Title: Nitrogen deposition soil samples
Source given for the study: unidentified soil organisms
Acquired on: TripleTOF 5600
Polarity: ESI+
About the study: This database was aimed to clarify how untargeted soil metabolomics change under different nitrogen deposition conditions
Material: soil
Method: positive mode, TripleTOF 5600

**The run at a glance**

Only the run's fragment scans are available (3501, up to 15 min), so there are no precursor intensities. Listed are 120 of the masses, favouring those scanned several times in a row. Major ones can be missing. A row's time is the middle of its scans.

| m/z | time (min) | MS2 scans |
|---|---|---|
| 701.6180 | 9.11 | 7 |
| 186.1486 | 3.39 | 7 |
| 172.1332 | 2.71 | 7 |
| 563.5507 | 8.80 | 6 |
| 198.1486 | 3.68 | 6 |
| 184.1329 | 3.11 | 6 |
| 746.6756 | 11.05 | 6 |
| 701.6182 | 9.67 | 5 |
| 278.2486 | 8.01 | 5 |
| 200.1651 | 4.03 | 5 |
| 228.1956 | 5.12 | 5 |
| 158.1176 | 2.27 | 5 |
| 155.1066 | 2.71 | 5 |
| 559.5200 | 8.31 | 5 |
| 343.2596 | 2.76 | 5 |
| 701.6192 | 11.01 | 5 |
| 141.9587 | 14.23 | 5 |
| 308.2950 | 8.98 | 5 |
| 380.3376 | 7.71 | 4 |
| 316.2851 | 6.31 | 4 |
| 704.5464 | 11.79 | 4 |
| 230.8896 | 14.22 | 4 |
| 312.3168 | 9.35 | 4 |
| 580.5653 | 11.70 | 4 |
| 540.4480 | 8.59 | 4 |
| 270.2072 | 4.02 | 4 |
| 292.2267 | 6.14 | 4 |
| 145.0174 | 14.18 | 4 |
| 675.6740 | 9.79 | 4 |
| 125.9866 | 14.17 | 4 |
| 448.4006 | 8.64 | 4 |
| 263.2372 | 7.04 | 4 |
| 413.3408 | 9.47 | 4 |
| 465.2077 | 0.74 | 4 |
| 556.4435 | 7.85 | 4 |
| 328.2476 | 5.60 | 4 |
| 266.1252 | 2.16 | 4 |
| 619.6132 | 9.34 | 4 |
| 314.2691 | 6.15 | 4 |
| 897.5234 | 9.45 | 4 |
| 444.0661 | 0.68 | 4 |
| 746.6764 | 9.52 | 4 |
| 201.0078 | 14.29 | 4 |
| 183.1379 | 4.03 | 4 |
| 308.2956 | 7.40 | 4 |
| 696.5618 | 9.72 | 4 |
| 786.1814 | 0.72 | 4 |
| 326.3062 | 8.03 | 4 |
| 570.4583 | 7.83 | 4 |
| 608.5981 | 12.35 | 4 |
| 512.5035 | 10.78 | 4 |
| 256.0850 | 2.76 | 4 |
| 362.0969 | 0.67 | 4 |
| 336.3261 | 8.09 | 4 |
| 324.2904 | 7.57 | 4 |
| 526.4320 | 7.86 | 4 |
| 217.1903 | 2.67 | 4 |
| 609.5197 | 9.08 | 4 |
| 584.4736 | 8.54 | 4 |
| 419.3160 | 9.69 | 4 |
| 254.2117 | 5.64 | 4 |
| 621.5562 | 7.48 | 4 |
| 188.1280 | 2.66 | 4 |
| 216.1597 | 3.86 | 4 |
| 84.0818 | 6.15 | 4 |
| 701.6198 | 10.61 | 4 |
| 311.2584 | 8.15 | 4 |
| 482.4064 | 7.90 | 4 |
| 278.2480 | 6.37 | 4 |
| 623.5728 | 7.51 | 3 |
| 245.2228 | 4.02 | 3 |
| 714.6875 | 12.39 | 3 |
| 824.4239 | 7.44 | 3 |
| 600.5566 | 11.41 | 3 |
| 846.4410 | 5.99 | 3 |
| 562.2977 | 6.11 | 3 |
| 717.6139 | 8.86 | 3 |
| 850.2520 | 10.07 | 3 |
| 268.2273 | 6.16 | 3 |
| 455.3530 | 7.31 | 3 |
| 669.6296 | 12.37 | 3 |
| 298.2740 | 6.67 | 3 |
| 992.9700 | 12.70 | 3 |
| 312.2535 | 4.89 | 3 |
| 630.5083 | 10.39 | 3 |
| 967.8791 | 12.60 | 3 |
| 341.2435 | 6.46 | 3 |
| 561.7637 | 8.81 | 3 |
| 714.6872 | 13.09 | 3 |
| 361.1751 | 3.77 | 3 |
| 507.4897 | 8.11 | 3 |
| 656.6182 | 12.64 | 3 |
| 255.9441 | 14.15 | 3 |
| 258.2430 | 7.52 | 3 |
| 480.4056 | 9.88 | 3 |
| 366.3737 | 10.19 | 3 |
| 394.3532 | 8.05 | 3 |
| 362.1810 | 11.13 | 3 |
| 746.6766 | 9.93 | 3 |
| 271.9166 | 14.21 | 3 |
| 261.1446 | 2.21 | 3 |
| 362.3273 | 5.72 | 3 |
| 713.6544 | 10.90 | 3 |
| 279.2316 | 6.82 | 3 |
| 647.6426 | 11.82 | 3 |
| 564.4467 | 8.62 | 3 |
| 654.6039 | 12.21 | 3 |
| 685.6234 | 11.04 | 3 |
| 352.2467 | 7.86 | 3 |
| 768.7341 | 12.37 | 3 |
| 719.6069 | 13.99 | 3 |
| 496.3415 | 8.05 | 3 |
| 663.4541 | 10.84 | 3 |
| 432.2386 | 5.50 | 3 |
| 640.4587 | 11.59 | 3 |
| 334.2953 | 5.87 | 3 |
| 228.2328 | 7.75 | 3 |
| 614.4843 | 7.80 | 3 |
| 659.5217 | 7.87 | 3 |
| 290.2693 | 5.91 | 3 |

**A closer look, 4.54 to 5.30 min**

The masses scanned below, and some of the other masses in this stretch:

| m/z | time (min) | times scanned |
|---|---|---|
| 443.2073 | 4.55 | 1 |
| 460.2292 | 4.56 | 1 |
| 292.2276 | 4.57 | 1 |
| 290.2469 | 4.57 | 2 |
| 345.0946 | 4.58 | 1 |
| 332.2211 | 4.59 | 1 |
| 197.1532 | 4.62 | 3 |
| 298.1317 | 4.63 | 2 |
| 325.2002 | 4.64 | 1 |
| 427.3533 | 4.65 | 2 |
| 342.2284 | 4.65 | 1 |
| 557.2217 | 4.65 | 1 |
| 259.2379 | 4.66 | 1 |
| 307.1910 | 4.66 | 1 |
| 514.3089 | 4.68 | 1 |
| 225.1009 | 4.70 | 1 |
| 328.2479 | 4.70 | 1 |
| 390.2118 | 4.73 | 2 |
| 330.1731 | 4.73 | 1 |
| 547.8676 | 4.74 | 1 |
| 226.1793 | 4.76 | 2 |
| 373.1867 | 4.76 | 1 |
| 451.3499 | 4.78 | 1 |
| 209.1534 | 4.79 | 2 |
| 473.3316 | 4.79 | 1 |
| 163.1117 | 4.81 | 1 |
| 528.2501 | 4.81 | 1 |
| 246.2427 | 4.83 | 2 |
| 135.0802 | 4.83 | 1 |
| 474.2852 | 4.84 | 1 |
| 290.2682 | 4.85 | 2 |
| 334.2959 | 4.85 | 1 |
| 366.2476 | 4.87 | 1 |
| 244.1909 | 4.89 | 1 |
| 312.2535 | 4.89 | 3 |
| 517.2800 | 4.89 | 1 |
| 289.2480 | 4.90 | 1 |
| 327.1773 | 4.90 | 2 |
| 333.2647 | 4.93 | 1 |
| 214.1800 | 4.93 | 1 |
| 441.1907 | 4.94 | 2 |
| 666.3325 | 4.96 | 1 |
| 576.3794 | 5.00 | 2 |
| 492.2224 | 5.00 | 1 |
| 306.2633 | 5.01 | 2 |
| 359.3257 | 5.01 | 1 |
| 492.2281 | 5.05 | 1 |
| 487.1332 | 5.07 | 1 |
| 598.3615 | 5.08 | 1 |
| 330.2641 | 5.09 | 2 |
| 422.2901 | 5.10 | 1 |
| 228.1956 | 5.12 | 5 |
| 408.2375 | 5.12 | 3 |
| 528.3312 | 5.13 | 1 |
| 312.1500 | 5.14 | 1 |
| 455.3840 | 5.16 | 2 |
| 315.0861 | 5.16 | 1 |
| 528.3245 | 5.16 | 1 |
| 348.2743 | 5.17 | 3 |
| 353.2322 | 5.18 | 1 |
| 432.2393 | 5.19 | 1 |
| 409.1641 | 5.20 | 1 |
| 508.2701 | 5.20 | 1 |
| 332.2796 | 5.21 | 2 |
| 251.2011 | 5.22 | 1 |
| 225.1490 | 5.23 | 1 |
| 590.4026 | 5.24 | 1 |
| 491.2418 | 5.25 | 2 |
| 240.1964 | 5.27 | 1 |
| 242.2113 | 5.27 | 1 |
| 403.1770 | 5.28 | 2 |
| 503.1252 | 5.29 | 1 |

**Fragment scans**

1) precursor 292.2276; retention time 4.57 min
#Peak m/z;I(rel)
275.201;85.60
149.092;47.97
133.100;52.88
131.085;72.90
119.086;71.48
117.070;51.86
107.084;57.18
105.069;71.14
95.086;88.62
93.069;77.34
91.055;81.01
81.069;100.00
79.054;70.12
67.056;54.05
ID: The ion is C18H30NO2+. (p = 0.99).
Assigned peaks: 79.054 C6H7+; 81.069 C6H9+; 91.055 C7H7+; 93.069 C7H9+; 95.086 C7H11+; 105.069 C8H9+; 117.070 C9H9+; 119.086 C9H11+; 131.085 C10H11+; 275.201 C18H27O2+ loss of NH3

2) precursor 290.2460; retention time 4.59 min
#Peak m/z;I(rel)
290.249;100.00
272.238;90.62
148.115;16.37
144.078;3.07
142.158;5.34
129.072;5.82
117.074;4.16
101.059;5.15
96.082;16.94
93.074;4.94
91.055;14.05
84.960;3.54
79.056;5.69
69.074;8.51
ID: Tentative formulas, best first: C19H32NO+ 0.86. The first would be C19H31NO as [M+H]+. Under C19H32NO+: assigned ions: 272.238 C19H30N+, 142.158 C9H20N+, 96.082 C6H10N+, 91.055 C7H7+.

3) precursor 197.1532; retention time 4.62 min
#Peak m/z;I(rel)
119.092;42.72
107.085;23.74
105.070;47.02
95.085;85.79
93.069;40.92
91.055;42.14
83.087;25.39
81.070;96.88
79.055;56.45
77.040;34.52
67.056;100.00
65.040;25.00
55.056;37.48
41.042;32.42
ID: The ion is C12H21O2+. (p = 0.99).
Assigned peaks: 79.055 C6H7+; 81.070 C6H9+; 91.055 C7H7+; 93.069 C7H9+; 95.085 C7H11+; 105.070 C8H9+; 107.085 C8H11+ loss of C4H10O2

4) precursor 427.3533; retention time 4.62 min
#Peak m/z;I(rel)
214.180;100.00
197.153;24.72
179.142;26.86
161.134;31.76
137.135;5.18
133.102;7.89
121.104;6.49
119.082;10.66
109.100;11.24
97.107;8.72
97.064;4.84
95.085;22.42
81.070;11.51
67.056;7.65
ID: Best ion formula, uncertain: C24H47N2O4+. (p = 0.65).
Assigned peaks: 81.070 C6H9+; 95.085 C7H11+; 109.100 C8H13+; 119.082 C4H11N2O2+; 133.102 C10H13+; 197.153 C12H21O2+; 214.180 C12H24NO2+

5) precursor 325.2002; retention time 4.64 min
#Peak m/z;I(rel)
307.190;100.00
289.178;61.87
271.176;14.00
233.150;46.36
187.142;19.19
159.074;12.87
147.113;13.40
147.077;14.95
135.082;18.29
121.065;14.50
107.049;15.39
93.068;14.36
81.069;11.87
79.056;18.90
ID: Best ion formula, uncertain: C18H29O5+. This ion alone may not settle the call.

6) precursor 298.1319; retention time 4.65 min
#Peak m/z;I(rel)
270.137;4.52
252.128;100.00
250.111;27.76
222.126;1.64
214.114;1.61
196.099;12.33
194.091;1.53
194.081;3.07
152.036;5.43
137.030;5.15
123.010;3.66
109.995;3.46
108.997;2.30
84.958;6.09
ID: Tentative formulas, best first: C14H21ClN3O2+ 0.62; C11H24NO6S+ 0.24; C13H21N3O3P+ 0.12. The first would be C14H20ClN3O2 as [M+H]+. Under C14H21ClN3O2+: peaks explained: 270.137 C13H21ClN3O+, 252.128 C13H19ClN3+, 250.111 C13H17ClN3+. Neutral losses: CH2O2 to 252.128.

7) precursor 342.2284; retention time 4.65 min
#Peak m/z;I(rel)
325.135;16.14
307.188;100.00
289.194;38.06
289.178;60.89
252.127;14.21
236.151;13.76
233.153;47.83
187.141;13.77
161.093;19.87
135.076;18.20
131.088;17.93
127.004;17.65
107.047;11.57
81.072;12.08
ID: Best ion formula, uncertain: C18H32NO5+. The call may need more than this one scan.

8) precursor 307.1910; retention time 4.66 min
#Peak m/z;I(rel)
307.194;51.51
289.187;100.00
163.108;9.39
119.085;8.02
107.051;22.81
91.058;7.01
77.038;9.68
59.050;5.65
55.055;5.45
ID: Best ion formula, uncertain: C18H27O4+. Much of the strong signal is not assigned to this ion.

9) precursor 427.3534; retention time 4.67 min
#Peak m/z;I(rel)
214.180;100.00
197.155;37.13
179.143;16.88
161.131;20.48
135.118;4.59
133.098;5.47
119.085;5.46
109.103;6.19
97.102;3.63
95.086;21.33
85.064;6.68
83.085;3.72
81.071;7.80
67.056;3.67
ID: Best ion formula, uncertain: C24H47N2O4+. (p = 0.65).
Assigned peaks: 81.071 C6H9+; 85.064 C5H9O+; 95.086 C7H11+; 119.085 C9H11+; 133.098 C5H13N2O2+; 135.118 C10H15+; 179.143 C12H19O+; 197.155 C12H21O2+; 214.180 C12H24NO2+

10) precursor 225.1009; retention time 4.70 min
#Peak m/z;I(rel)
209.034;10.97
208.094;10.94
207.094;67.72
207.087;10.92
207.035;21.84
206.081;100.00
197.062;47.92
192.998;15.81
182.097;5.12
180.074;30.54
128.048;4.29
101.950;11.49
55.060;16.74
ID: Best ion formula, uncertain: C14H13N2O+. The call may need more than this one scan. Much of the strong signal is not assigned to this ion.

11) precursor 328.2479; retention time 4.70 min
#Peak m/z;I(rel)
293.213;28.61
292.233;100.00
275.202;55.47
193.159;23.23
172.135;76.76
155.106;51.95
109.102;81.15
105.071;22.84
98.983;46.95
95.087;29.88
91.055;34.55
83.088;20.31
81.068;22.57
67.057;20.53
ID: The ion is C18H34NO4+. A better scan would help confirm this. Much of the strong signal is not assigned to this ion.

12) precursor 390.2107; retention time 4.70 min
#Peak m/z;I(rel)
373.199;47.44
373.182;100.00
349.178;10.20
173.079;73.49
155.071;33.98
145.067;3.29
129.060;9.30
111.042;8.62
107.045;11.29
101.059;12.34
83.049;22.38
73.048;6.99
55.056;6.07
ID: The ion is C18H32NO8+. A better scan would help confirm this.

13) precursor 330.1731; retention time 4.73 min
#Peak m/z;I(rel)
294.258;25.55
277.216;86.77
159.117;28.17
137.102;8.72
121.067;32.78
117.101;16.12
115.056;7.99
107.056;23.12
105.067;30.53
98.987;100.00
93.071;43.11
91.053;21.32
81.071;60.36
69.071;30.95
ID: By mass alone: 159.117 C12H15+, 93.071 C7H9+, 69.071 C5H9+.

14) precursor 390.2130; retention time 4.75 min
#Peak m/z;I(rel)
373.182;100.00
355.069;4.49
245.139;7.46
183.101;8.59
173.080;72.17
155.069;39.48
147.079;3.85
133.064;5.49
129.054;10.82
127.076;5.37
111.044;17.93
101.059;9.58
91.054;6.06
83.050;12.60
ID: Ion C18H32NO8+, likely [M+NH4]+ of C18H28O8; structure open.

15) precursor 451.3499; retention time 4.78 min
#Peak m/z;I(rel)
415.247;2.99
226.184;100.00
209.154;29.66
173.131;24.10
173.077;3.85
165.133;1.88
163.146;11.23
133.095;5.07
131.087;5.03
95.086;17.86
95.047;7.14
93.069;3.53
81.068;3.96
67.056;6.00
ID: By mass alone: 131.087 C10H11+, 95.086 C7H11+.

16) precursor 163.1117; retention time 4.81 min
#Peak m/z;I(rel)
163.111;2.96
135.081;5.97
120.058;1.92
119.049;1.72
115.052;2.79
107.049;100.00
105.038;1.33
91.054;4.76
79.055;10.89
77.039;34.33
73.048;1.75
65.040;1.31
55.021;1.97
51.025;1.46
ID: The ion is C11H15O+. (p = 0.91).
Assigned peaks: 77.039 C6H5+ loss of C5H10O; 79.055 C6H7+ loss of C5H8O; 91.054 C7H7+ loss of C4H8O; 107.049 C7H7O+ loss of C4H8; 135.081 C9H11O+ loss of C2H4; 163.111 C11H15O+ precursor

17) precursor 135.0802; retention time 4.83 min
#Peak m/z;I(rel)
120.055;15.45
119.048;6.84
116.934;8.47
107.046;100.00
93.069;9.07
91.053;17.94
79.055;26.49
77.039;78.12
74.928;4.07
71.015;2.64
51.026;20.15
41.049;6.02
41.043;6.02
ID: Best ion formula, uncertain: C9H11O+. Possibly formed in the source. Much of the strong signal is not assigned to this ion.

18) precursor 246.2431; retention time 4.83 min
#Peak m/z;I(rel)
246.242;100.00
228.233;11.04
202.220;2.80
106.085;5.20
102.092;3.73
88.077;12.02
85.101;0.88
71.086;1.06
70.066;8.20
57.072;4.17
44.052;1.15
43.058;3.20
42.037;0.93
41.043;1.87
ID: The ion is C14H32NO2+. A better scan would help confirm this. (p = 0.98).
Assigned peaks: 71.086 C5H11+; 85.101 C6H13+; 228.233 C14H30NO+ loss of H2O; 246.242 C14H32NO2+ precursor

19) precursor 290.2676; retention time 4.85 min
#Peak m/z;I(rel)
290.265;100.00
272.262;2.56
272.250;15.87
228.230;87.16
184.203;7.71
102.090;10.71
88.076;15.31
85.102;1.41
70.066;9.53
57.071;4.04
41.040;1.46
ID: By mass alone: 88.076 C4H10NO+, 70.066 C4H8N+.

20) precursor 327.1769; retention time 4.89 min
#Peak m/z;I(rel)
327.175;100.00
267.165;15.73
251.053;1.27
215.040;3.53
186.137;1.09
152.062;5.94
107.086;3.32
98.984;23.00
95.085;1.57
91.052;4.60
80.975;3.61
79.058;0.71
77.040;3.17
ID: By mass alone: 107.086 C8H11+, 95.085 C7H11+.

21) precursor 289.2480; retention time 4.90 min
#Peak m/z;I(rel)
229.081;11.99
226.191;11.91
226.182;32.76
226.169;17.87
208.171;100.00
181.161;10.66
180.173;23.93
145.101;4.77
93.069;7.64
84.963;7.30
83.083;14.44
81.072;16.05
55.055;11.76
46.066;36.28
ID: Ion C15H33N2O3+, likely [M+NH4]+ of C15H29NO3; structure open. A better scan would help confirm this. (p = 0.80).
Assigned peaks: 55.055 C4H7+; 145.101 C11H13+; 208.171 C13H22NO+; 226.182 C13H24NO2+
Chance of each structure for C15H29NO3 [M+NH4]+: N-Dodecanoyl-N-methylglycine, CCCCCCCCCCCC(=O)N(C)CC(=O)O 13%; 7-(octanoylamino)heptanoic acid, CCCCCCCC(=O)NCCCCCCC(=O)O 3%; 7-(octylamino)-7-oxoheptanoic acid, CCCCCCCCNC(=O)CCCCCC(=O)O 3%; something else 81%

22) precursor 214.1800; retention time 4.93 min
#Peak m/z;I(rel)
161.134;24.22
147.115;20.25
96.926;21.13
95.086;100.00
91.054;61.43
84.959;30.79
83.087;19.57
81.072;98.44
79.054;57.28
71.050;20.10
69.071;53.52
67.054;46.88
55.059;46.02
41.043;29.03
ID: The ion is C12H24NO2+. A better scan would help confirm this.

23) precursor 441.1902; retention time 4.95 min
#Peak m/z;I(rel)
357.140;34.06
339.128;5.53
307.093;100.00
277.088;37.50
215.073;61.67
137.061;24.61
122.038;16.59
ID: The ion is C25H29O7+. A better scan would help confirm this. Much of the strong signal is not assigned to this ion.

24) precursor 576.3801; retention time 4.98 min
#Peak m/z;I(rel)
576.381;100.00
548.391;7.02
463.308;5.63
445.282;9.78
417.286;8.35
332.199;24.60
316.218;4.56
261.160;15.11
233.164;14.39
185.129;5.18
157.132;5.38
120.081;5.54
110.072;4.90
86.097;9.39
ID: By mass alone: 120.081 C8H10N+, 86.097 C5H12N+. Often a marker: 120.081 (phenylalanine immonium), 86.097 (leucine or isoleucine immonium); isomers are possible.

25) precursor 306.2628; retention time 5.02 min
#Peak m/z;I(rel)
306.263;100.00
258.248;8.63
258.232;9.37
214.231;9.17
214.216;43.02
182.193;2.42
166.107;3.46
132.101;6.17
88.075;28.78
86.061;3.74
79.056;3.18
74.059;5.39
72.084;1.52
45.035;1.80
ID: Best ion formula, uncertain: C16H36NO4+. (p = 0.89).
Assigned peaks: 74.059 C3H8NO+; 86.061 C4H8NO+; 88.075 C4H10NO+; 132.101 C6H14NO2+; 166.107 C6H16NO4+; 214.216 C13H28NO+ loss of C3H8O3; 306.263 C16H36NO4+ precursor
Chance of each structure for C16H35NO4 [M+H]+: 3-[decyl(2,3-dihydroxypropyl)amino]propane-1,2-diol, CCCCCCCCCCN(CC(O)CO)CC(O)CO 9%; CCCCCCCCCC[N+]([O-])(CCO)CCOCCO (in silico) 6%; something else 85%

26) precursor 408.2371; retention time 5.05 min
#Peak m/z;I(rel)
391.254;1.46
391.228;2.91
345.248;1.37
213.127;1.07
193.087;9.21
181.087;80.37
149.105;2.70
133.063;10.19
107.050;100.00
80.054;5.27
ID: The ion is C22H34NO6+. A better scan would help confirm this.

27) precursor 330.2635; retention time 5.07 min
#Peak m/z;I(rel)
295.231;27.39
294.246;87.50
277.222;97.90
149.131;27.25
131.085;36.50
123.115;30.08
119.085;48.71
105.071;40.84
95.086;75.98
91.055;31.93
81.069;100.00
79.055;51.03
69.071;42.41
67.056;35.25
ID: The ion is C18H36NO4+.

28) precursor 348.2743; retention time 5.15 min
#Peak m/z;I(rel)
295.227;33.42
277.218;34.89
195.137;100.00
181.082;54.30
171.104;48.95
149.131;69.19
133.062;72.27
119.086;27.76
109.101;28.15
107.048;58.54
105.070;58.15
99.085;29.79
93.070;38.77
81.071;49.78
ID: Best ion formula, uncertain: C18H38NO5+. A better scan would help confirm this. Much of the strong signal is not assigned to this ion.

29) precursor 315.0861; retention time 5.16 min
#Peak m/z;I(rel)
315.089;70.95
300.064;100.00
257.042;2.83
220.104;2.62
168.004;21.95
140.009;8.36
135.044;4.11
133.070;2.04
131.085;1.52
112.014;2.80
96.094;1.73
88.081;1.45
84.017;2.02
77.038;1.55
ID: [M+H]+ of Pectolinarigenin (C17H14O6); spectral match. COc1ccc(-c2cc(=O)c3c(O)c(OC)c(O)cc3o2)cc1. Compound class: Phenylpropanoids and polyketides / Flavonoids.
Assigned peaks: 135.044 C8H7O2+; 300.064 C16H12O6+•; 315.089 C17H15O6+ precursor

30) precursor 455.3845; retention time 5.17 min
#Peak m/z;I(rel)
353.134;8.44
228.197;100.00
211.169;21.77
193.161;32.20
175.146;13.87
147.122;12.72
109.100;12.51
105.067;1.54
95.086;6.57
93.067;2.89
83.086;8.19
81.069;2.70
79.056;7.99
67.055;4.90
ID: Best ion formula, uncertain: C26H51N2O4+. The call may need more than this one scan. (p = 0.57).
Assigned peaks: 67.055 C5H7+; 83.086 C6H11+; 95.086 C7H11+; 211.169 C13H23O2+; 228.197 C13H26NO2+

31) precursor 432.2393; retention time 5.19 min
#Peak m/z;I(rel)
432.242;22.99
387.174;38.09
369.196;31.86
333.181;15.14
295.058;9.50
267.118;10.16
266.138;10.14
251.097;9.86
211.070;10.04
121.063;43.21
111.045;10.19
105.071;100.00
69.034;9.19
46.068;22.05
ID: Best ion formula, uncertain: C24H34NO6+. A better scan would help confirm this. (p = 0.84).
Assigned peaks: 69.034 C4H5O+; 105.071 C8H9+; 111.045 C6H7O2+; 266.138 C14H20NO4+; 369.196 C22H27NO4+•; 432.242 C24H34NO6+ precursor

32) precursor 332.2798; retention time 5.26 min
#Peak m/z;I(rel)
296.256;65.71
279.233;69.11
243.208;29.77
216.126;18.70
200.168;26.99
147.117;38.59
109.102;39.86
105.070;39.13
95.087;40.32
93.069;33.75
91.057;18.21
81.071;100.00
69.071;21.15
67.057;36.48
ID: Best ion formula, uncertain: C18H38NO4+. (p = 0.85).
Assigned peaks: 81.071 C6H9+; 93.069 C7H9+; 105.070 C8H9+; 109.102 C8H13+; 147.117 C11H15+; 279.233 C18H31O2+ loss of 2 H2O + NH3

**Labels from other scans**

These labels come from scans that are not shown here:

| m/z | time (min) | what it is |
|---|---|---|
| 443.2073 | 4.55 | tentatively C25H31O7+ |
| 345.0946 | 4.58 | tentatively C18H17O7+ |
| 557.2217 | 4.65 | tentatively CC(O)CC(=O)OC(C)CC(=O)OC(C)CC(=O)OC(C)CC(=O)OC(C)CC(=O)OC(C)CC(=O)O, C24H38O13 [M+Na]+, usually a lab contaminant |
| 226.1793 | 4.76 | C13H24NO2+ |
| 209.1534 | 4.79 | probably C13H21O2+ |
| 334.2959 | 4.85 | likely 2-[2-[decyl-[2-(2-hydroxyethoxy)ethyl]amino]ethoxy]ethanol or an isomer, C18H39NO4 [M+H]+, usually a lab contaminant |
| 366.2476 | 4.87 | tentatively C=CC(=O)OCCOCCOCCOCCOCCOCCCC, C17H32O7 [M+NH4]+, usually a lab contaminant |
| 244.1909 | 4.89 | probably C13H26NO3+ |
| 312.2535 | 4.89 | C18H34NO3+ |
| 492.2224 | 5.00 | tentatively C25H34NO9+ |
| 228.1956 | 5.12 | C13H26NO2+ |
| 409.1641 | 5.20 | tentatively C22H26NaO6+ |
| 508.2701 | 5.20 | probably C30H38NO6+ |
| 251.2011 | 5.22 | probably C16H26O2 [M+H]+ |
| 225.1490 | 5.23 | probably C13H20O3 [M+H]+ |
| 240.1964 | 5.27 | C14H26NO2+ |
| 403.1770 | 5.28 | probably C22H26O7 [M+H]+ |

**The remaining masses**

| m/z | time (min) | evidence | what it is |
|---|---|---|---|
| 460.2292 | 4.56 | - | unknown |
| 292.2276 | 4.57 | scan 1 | C18H30NO2+ |
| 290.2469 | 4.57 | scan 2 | unknown |
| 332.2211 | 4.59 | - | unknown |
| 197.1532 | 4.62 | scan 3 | C12H21O2+ |
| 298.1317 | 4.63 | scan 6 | unknown |
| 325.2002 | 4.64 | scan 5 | tentatively C18H29O5+ |
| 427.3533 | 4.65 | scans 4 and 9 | tentatively C24H47N2O4+ |
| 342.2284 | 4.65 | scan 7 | tentatively C18H32NO5+ |
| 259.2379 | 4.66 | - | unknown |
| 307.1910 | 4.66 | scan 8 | tentatively C18H27O4+ (the spectrum may be mixed) |
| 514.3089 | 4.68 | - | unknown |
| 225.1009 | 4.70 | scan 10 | tentatively C14H13N2O+ (the spectrum may be mixed) |
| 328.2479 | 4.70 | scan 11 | probably C18H34NO4+ (the spectrum may be mixed) |
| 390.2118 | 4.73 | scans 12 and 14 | probably C18H28O8 [M+NH4]+ |
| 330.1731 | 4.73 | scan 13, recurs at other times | unknown (perhaps background, or a peak's tail) |
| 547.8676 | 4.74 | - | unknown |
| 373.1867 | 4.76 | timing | probably [M+H]+ of the molecule that gives 390.2118 (C18H28O8) |
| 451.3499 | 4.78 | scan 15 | unknown |
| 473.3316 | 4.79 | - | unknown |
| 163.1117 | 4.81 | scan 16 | C11H15O+ |
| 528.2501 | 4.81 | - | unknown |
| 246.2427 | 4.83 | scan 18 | probably C14H32NO2+ |
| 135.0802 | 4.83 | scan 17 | tentatively C9H11O+ (the spectrum may be mixed) |
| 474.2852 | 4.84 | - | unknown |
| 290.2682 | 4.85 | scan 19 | unknown |
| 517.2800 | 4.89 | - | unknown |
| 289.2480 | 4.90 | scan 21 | probably C15H29NO3 [M+NH4]+ |
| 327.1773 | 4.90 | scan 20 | unknown |
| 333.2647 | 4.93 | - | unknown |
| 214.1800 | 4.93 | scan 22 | probably C12H24NO2+ |
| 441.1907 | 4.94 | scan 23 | probably C25H29O7+ (the spectrum may be mixed) |
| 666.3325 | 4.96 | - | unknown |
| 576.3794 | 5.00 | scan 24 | unknown |
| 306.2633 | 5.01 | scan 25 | tentatively C16H36NO4+ |
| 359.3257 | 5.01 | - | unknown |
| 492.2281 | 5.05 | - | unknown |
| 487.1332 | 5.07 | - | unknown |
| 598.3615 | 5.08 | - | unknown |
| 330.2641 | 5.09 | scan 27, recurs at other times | probably C18H36NO4+ (perhaps background, or a peak's tail) |
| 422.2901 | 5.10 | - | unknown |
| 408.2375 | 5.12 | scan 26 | probably C22H34NO6+ |
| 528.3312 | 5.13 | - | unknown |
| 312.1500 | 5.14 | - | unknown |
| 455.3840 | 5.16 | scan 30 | tentatively C26H51N2O4+ |
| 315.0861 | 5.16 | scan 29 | putatively Pectolinarigenin, C17H14O6 [M+H]+ |
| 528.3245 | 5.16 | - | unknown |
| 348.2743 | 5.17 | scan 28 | tentatively C18H38NO5+ (the spectrum may be mixed) |
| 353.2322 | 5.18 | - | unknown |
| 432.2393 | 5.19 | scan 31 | tentatively C24H34NO6+ |
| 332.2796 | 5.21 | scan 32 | tentatively C18H38NO4+ |
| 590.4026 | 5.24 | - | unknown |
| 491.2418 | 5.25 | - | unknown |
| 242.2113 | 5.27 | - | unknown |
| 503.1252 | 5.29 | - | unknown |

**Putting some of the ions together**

- At 4.73 min, 2 masses probably come from one molecule, C18H28O8: 390.2118 [M+NH4]+ and 373.1867 [M+H]+.